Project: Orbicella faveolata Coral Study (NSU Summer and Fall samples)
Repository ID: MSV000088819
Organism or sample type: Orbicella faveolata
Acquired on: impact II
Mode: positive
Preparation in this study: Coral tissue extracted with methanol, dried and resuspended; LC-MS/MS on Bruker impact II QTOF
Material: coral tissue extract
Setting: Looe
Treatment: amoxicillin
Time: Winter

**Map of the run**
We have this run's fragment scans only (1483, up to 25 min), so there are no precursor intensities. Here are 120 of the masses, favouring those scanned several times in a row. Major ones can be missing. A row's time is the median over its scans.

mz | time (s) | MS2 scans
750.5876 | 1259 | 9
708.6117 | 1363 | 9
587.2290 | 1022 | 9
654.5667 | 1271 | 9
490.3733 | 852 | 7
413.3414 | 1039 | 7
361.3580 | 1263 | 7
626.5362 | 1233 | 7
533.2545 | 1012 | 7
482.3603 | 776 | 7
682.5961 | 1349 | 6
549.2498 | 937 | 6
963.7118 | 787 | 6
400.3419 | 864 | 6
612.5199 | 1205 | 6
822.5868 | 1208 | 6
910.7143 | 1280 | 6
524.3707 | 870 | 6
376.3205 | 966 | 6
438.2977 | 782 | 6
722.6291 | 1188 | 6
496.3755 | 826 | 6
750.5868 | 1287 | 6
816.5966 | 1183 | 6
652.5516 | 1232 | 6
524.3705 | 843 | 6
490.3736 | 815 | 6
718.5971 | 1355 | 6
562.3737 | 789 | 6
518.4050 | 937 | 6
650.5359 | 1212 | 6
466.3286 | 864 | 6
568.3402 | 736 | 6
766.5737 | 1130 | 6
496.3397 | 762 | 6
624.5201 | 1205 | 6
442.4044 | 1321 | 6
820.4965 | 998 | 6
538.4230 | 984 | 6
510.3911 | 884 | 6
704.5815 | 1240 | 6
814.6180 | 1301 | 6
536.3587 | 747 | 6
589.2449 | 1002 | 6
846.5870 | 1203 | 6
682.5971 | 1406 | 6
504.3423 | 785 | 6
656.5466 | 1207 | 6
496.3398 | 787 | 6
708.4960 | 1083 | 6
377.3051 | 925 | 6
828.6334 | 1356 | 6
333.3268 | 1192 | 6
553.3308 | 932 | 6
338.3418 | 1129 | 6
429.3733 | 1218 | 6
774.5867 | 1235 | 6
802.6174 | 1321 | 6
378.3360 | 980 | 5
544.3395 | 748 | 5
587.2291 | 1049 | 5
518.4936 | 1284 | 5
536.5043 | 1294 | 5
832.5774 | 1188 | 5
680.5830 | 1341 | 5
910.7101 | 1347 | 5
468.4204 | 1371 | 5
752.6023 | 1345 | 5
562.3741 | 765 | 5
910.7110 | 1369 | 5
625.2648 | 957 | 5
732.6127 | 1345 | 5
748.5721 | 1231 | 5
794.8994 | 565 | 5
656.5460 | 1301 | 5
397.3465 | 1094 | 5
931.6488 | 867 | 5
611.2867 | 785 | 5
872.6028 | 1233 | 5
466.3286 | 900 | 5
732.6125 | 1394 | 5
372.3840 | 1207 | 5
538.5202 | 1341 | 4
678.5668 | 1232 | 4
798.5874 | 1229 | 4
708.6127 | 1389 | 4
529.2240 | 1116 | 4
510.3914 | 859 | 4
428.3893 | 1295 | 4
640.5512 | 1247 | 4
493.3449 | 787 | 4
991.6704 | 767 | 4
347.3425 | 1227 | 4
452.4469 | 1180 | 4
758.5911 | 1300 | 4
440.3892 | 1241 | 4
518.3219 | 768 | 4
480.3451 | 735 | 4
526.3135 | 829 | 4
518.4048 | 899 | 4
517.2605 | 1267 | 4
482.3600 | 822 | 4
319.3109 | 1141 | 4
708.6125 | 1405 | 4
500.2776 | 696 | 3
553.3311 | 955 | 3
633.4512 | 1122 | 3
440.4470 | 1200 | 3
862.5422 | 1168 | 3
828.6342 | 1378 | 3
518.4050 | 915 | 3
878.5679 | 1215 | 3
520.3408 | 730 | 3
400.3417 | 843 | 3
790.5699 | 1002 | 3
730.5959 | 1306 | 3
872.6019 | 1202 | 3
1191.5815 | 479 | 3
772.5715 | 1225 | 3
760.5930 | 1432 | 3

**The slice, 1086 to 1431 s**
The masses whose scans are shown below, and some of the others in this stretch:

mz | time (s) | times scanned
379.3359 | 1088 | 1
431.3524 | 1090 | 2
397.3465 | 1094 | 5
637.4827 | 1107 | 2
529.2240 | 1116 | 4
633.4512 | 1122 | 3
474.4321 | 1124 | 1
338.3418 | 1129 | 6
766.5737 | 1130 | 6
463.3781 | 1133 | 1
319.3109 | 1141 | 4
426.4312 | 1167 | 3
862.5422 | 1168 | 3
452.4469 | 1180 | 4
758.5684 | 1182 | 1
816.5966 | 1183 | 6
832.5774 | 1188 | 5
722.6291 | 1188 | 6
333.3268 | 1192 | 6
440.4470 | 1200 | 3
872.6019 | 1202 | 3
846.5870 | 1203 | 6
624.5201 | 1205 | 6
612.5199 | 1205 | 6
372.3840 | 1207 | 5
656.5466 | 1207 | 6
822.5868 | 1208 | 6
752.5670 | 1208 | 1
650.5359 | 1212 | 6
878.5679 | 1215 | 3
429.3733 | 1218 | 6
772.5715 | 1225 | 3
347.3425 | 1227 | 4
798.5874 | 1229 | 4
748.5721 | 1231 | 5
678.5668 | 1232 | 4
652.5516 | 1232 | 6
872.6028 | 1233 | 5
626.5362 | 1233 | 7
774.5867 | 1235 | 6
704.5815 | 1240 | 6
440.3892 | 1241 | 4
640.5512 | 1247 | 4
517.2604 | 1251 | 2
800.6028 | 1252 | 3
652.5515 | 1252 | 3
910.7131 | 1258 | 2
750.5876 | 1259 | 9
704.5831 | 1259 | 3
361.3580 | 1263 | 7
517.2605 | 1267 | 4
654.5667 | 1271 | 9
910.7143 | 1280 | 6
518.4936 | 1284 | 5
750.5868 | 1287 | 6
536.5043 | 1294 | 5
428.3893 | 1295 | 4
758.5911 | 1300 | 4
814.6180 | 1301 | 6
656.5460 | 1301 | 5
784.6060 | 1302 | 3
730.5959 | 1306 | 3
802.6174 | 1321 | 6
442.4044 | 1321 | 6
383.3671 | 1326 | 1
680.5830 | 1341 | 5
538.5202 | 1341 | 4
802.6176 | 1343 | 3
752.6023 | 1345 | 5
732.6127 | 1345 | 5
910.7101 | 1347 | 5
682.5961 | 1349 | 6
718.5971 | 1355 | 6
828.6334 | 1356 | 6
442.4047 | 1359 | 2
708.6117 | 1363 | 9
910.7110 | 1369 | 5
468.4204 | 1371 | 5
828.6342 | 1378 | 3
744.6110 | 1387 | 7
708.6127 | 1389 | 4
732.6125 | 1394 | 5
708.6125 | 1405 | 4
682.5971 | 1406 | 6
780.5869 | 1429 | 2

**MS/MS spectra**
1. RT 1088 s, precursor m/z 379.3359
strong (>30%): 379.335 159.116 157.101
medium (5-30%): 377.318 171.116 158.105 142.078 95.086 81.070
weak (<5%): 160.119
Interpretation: Ion formula probably C28H43+.
Peak assignments:
81.070 C6H9+
95.086 C7H11+
157.101 C12H13+
159.116 C12H15+
171.116 C13H15+
379.335 precursor

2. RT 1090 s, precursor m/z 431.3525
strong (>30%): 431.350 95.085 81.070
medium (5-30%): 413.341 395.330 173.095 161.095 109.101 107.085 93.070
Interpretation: Ion C28H47O3+, likely [M+H]+ of C28H46O3; structure open. Likely class: Steroids and steroid derivatives.
Peak assignments:
81.070 C6H9+
93.070 C7H9+
95.085 C7H11+
107.085 C8H11+
109.101 C8H13+
161.095 C11H13O+
173.095 C12H13O+
395.330 C28H43O+ (2 H2O lost)
413.341 C28H45O2+ (H2O lost)
431.350 precursor
Candidates for C28H46O3 [M+H]+, with the chance of each:
CCC1(O)CCC2(C)C(=CC(=O)C3C2CCC2(C)C(C(C)CCC(C)(C)O)CCC32)C1, p=0.08
CC(CO)CCCC(C)C1CCC2(C)C3C(=O)C=C4CC(O)CCC4(C)C3CCC12C, p=0.05
CC(C)C(C)CCC(C)C1CCC2C1(C)CCC1C23C=CC2(CC(O)CCC12C)OO3, p=0.03
something else, p=0.84

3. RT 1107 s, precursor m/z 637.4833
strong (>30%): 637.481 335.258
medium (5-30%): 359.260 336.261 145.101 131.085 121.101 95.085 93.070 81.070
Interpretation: Ion C41H65O5+, likely [M+H]+ of C41H64O5; structure open. Likely class: Glycerolipids.
Peak assignments:
81.070 C6H9+
93.070 C7H9+
95.085 C7H11+
121.101 C9H13+
131.085 C10H11+
145.101 C11H13+
335.258 C21H35O3+
637.481 precursor

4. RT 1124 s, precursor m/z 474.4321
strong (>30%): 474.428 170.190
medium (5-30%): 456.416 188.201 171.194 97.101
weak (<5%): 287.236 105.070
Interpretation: Tentative formulas, best first: C31H56NO2+, score 0.39. Low-mass fragments fit 170.190 C11H24N+, 97.101 C7H13+.

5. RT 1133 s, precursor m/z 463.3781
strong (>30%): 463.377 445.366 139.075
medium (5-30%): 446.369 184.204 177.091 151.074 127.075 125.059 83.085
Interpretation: The ion is C29H51O4+.
Peak assignments:
83.085 C6H11+
125.059 C7H9O2+
127.075 C7H11O2+
139.075 C8H11O2+
151.074 C9H11O2+
177.091 C11H13O2+
445.366 C29H49O3+ (H2O lost)
463.377 precursor

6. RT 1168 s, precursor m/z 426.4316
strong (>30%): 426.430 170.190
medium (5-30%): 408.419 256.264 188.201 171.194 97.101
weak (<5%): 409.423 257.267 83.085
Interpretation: Ion C27H56NO2+, likely [M+H]+ of C27H55NO2; structure open.
Peak assignments:
83.085 C6H11+
97.101 C7H13+
170.190 C11H24N+
188.201 C11H26NO+
408.419 C27H54NO+ (H2O lost)
426.430 precursor

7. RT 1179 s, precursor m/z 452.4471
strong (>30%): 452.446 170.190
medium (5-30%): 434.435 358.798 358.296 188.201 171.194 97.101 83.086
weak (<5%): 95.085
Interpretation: Ion formula probably C29H58NO2+.
Peak assignments:
83.086 C6H11+
95.085 C7H11+
97.101 C7H13+
170.190 C11H24N+
188.201 C11H26NO+
434.435 C29H56NO+ (H2O lost)
452.446 precursor

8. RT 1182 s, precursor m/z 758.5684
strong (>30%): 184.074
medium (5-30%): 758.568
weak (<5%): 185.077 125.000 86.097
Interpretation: phosphatidylcholine; PC 34:2; C42H80NO8P; [M+H]+.
Peak assignments:
86.097 C5H12N+
184.074 C5H15NO4P+
758.568 precursor

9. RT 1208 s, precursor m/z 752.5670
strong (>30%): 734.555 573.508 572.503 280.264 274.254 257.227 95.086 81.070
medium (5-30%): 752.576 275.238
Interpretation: A weak lead: HexCer 37:4;O3, C43H77NO9, [M+H]+.
Peak assignments:
81.070 C6H9+
95.086 C7H11+
257.227 C19H29+
274.254 C19H32N+
275.238 C19H31O+
280.264 C18H34NO+
572.503 C37H66NO3+
734.555 C43H76NO8+ (H2O lost)

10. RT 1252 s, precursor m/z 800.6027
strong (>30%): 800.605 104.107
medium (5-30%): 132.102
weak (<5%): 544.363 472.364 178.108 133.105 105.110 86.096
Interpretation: Ion formula probably C48H82NO8+.
Peak assignments:
86.096 C5H12N+
104.107 C5H14NO+
132.102 C6H14NO2+
178.108 C7H16NO4+
472.364 C26H50NO6+
544.363 C32H50NO6+
800.605 precursor

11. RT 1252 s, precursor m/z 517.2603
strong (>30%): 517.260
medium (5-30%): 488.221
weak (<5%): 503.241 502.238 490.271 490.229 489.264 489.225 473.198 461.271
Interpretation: Ion formula probably C33H33N4O2+.
Peak assignments:
461.271 C31H33N4+ (C2O2 lost)
473.198 C30H25N4O2+ (C3H8 lost)
488.221 C31H28N4O2+•
489.264 C32H33N4O+ (CO lost)
502.238 C32H30N4O2+•
517.260 precursor
Candidates for C33H32N4O2 [M+H]+, with the chance of each:
C=Cc1c(C)c2cc3nc4c5c6[nH]c(cc7nc(cc1[nH]2)C(C)=C7CC)c(C)c6C(=O)C5=C(O)CCC4C3C, p=0.44
something else, p=0.56

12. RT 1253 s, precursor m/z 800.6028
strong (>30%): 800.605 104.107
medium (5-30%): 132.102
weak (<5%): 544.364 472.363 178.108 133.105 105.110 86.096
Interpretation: Ion formula probably C48H82NO8+.
Peak assignments:
86.096 C5H12N+
104.107 C5H14NO+
132.102 C6H14NO2+
178.108 C7H16NO4+
472.363 C26H50NO6+
544.364 C32H50NO6+
800.605 precursor

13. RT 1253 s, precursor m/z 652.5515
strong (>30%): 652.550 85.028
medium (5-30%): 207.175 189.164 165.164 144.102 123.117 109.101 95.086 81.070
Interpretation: Ion C39H74NO6+, likely [M]+ of C39H74NO6; structure open. A better scan would help confirm this.
Peak assignments:
81.070 C6H9+
85.028 C4H5O2+
95.086 C7H11+
109.101 C8H13+
123.117 C9H15+
144.102 C7H14NO2+
165.164 C12H21+
189.164 C14H21+
207.175 C14H23O+
652.550 precursor

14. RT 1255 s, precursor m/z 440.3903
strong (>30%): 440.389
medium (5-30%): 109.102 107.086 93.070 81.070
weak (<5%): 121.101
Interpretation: Ion formula probably C30H50NO+. A better scan would help confirm this.
Peak assignments:
81.070 C6H9+
93.070 C7H9+
107.086 C8H11+
121.101 C9H13+
440.389 precursor

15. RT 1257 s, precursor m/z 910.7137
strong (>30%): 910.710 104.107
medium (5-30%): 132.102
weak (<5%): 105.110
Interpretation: Ion formula probably C56H96NO8+.
Peak assignments:
104.107 C5H14NO+
132.102 C6H14NO2+
910.710 precursor

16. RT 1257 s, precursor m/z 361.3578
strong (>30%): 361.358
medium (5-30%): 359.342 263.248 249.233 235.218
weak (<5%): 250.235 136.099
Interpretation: Ion C24H45N2+, likely [M+H]+ of C24H44N2; structure open. A better scan would help confirm this.
Peak assignments:
136.099 C8H12N2+•
249.233 C16H29N2+
263.248 C17H31N2+ (C7H14 lost)
361.358 precursor

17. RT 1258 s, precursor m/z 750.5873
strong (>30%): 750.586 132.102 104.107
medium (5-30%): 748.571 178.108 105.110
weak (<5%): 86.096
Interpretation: Ion C44H80NO8+, likely [M+H]+ of C44H79NO8; structure open.
Peak assignments:
86.096 C5H12N+
104.107 C5H14NO+
132.102 C6H14NO2+
178.108 C7H16NO4+
750.586 precursor

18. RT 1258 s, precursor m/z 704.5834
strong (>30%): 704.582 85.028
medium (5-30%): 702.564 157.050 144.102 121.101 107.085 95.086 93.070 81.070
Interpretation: Tentative formulas, best first: C43H78NO6+, score 0.57. Assuming C43H78NO6+: assigned product ions: 157.050 C7H9O4+, 121.101 C9H13+, 107.085 C8H11+, 95.086 C7H11+, 93.070 C7H9+, 85.028 C4H5O2+, 81.070 C6H9+.

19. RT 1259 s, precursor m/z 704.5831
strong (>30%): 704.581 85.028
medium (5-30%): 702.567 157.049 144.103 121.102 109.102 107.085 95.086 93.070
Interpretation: Low-mass fragments fit 157.049 C7H9O4+, 109.102 C8H13+, 107.085 C8H11+, 95.086 C7H11+, 93.070 C7H9+, 85.028 C4H5O2+.

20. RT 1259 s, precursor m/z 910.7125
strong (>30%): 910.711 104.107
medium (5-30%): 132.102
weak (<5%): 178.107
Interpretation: Ion formula probably C56H96NO8+.
Peak assignments:
104.107 C5H14NO+
132.102 C6H14NO2+
178.107 C7H16NO4+
910.711 precursor

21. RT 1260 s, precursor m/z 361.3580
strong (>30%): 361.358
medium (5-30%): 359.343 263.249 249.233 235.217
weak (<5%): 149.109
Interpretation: The ion is C24H45N2+. A better scan would help confirm this.

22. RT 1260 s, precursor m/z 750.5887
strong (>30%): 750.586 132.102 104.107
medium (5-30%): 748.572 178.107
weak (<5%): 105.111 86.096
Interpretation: Ion C44H80NO8+, likely [M+H]+ of C44H79NO8; structure open. Likely class: Glycerolipids.
Peak assignments:
104.107 C5H14NO+
132.102 C6H14NO2+
178.107 C7H16NO4+
750.586 precursor

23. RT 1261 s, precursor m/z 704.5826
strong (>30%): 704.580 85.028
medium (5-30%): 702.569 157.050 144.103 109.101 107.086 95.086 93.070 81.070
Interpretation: Tentative formulas, best first: C43H78NO6+, score 0.89. Assuming C43H78NO6+: fragment formulas: 157.050 C7H9O4+, 109.101 C8H13+, 107.086 C8H11+, 95.086 C7H11+, 93.070 C7H9+, 85.028 C4H5O2+, 81.070 C6H9+.

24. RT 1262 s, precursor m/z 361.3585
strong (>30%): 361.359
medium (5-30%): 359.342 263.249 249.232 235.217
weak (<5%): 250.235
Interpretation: Ion C24H45N2+, likely [M+H]+ of C24H44N2; structure open. A better scan would help confirm this.
Peak assignments:
235.217 C15H27N2+
249.232 C16H29N2+
361.359 precursor

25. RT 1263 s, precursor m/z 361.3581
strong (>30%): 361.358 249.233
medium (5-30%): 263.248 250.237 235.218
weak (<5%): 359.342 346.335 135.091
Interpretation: Ion C24H45N2+, likely [M+H]+ of C24H44N2; structure open.
Peak assignments:
135.091 C8H11N2+
235.218 C15H27N2+
249.233 C16H29N2+
263.248 C17H31N2+ (C7H14 lost)
361.358 precursor
Candidates for C24H44N2 [M+H]+, with the chance of each:
1-N,3-N-dimethyl-1-N,3-N-dioctylbenzene-1,3-diamine, CCCCCCCCN(C)c1cccc(N(C)CCCCCCCC)c1, p=0.06
CCCCCCCCCc1nc(C)c(CCCCCCCCC)nc1C (in silico), p=0.04
something else, p=0.90

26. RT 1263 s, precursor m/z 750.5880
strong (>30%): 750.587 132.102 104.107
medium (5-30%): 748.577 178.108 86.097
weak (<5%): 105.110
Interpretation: Ion C44H80NO8+, likely [M+H]+ of C44H79NO8; structure open. Likely class: Glycerolipids.
Peak assignments:
86.097 C5H12N+
104.107 C5H14NO+
132.102 C6H14NO2+
178.108 C7H16NO4+
750.587 precursor

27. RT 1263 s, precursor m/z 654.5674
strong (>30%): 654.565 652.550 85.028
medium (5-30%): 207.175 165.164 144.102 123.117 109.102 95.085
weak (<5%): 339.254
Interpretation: Tentative formulas, best first: C39H76NO6+, score 0.67. Assuming C39H76NO6+: assigned product ions: 339.254 C20H35O4+, 207.175 C14H23O+, 165.164 C12H21+, 123.117 C9H15+, 109.102 C8H13+, 95.085 C7H11+, 85.028 C4H5O2+.

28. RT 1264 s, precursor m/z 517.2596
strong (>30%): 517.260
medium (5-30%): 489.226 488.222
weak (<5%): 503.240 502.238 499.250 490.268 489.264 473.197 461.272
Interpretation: Ion formula probably C33H33N4O2+. Likely class: Tetrapyrroles and derivatives.
Peak assignments:
473.197 C30H25N4O2+ (C3H8 lost)
488.222 C31H28N4O2+•
489.264 C32H33N4O+ (CO lost)
499.250 C33H31N4O+ (H2O lost)
502.238 C32H30N4O2+•
517.260 precursor
Candidates for C33H32N4O2 [M+H]+, with the chance of each:
C=Cc1c(C)c2cc3nc4c5c6[nH]c(cc7nc(cc1[nH]2)C(C)=C7CC)c(C)c6C(=O)C5=C(O)CCC4C3C, p=0.44
something else, p=0.56

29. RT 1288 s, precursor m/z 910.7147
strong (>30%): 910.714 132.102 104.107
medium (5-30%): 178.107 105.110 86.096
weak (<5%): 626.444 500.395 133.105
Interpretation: Ion formula probably C56H96NO8+.
Peak assignments:
86.096 C5H12N+
104.107 C5H14NO+
132.102 C6H14NO2+
178.107 C7H16NO4+
500.395 C28H54NO6+
910.714 precursor

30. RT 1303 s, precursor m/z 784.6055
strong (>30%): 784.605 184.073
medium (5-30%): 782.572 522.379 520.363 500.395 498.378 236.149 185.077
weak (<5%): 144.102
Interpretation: Lipid: DGTS 38:6 (C48H81NO7, [M+H]+).
Peak assignments:
144.102 C7H14NO2+
236.149 C10H22NO5+
498.378 C28H52NO6+
500.395 C28H54NO6+
520.363 C30H50NO6+
522.379 C30H52NO6+
784.605 precursor

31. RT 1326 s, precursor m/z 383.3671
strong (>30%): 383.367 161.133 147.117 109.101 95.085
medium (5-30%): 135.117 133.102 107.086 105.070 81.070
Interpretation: The ion is C28H47+. Likely class: Steroids and steroid derivatives.
Peak assignments:
81.070 C6H9+
95.085 C7H11+
105.070 C8H9+
107.086 C8H11+
109.101 C8H13+
133.102 C10H13+
135.117 C10H15+
147.117 C11H15+
161.133 C12H17+
383.367 precursor
Candidates, with the chance of each:
Campesterol, CC(C)C(C)CCC(C)C1CCC2C3CC=C4CC(O)CCC4(C)C3CCC12C as [M+H-H2O]+, p=0.26
6alpha-hydroxycampestanol, CC(C)C(C)CCC(C)C1CCC2C3CC(O)C4CC(O)CCC4(C)C3CCC12C as [M+H-2H2O]+, p=0.04
something else, p=0.70

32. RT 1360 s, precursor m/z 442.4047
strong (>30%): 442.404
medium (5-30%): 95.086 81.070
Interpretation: The ion is C30H52NO+. A better scan would help confirm this.
Peak assignments:
81.070 C6H9+
95.086 C7H11+
442.404 precursor

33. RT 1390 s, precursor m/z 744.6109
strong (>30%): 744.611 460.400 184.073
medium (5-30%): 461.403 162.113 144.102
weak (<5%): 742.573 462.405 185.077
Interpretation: Low-mass fragments fit 162.113 C7H16NO3+, 144.102 C7H14NO2+.

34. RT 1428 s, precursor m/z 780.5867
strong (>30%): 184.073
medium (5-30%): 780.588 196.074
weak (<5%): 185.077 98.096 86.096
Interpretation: The ion is C45H83NO7P+. Likely class: Glycerophospholipids.
Peak assignments:
86.096 C5H12N+
184.073 C5H15NO4P+
196.074 C6H15NO4P+
780.588 precursor

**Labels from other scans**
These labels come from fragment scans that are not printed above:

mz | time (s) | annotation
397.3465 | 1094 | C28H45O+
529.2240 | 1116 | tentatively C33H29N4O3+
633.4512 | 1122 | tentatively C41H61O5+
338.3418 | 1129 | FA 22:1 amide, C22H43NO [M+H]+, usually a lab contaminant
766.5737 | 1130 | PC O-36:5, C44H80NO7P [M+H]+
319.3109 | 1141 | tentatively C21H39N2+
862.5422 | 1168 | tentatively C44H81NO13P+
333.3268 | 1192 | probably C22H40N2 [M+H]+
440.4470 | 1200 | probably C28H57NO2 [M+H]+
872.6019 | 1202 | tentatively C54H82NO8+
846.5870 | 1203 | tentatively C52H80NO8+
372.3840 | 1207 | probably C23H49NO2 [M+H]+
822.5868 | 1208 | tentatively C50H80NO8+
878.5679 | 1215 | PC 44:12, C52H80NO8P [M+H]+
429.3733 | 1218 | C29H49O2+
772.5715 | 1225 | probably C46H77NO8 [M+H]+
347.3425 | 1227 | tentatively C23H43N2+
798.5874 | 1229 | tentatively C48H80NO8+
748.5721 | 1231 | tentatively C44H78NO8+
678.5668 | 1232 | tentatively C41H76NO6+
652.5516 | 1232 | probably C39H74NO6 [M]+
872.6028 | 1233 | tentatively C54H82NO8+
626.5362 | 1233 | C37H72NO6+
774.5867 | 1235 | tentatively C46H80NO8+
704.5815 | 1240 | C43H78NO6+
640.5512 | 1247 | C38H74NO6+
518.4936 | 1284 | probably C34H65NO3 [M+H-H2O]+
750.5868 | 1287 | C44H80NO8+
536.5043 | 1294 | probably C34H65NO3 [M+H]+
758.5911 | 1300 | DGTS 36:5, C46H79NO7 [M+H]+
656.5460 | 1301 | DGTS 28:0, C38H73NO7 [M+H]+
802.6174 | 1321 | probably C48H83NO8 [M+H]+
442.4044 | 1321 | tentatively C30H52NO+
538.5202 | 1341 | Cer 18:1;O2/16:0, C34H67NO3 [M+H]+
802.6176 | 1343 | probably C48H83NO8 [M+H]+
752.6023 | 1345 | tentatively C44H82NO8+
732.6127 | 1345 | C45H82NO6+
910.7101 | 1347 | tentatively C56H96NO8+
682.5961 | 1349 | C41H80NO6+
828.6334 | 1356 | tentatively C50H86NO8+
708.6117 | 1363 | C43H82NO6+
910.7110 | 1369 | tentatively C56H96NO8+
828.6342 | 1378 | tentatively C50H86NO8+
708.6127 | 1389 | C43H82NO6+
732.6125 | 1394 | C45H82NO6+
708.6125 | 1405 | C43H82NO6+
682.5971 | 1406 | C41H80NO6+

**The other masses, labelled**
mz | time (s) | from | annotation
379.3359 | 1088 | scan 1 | tentatively C28H43+
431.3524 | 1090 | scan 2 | probably C28H46O3 [M+H]+
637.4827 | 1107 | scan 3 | probably C41H64O5 [M+H]+
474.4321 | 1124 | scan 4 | not assigned
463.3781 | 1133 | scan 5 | C29H51O4+
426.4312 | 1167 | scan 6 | probably C27H55NO2 [M+H]+
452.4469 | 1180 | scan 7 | tentatively C29H58NO2+
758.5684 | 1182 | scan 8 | PC 34:2, C42H80NO8P [M+H]+
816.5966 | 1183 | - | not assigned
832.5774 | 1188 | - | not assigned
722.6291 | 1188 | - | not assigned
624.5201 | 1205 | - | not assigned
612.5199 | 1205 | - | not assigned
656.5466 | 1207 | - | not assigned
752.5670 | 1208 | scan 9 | tentatively HexCer 37:4;O3, C43H77NO9 [M+H]+
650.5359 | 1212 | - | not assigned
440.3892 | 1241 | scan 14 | tentatively C30H50NO+
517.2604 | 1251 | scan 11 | tentatively C33H33N4O2+
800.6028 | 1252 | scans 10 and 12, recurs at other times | tentatively C48H82NO8+ (perhaps background, or a peak's tail)
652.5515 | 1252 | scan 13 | probably C39H74NO6 [M]+
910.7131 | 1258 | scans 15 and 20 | tentatively C56H96NO8+
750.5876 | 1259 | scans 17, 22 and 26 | probably C44H79NO8 [M+H]+
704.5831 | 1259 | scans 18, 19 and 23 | not assigned
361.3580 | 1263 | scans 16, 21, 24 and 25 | probably C24H44N2 [M+H]+
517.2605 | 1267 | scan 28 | tentatively C33H33N4O2+
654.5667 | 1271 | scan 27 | not assigned
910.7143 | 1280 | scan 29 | tentatively C56H96NO8+
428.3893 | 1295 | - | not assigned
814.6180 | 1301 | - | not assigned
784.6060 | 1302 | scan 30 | DGTS 38:6, C48H81NO7 [M+H]+
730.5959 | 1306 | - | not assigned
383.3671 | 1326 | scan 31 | C28H47+
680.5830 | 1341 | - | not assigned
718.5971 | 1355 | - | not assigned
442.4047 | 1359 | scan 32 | probably C30H52NO+
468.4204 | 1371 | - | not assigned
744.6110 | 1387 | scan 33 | not assigned
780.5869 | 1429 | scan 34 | C45H83NO7P+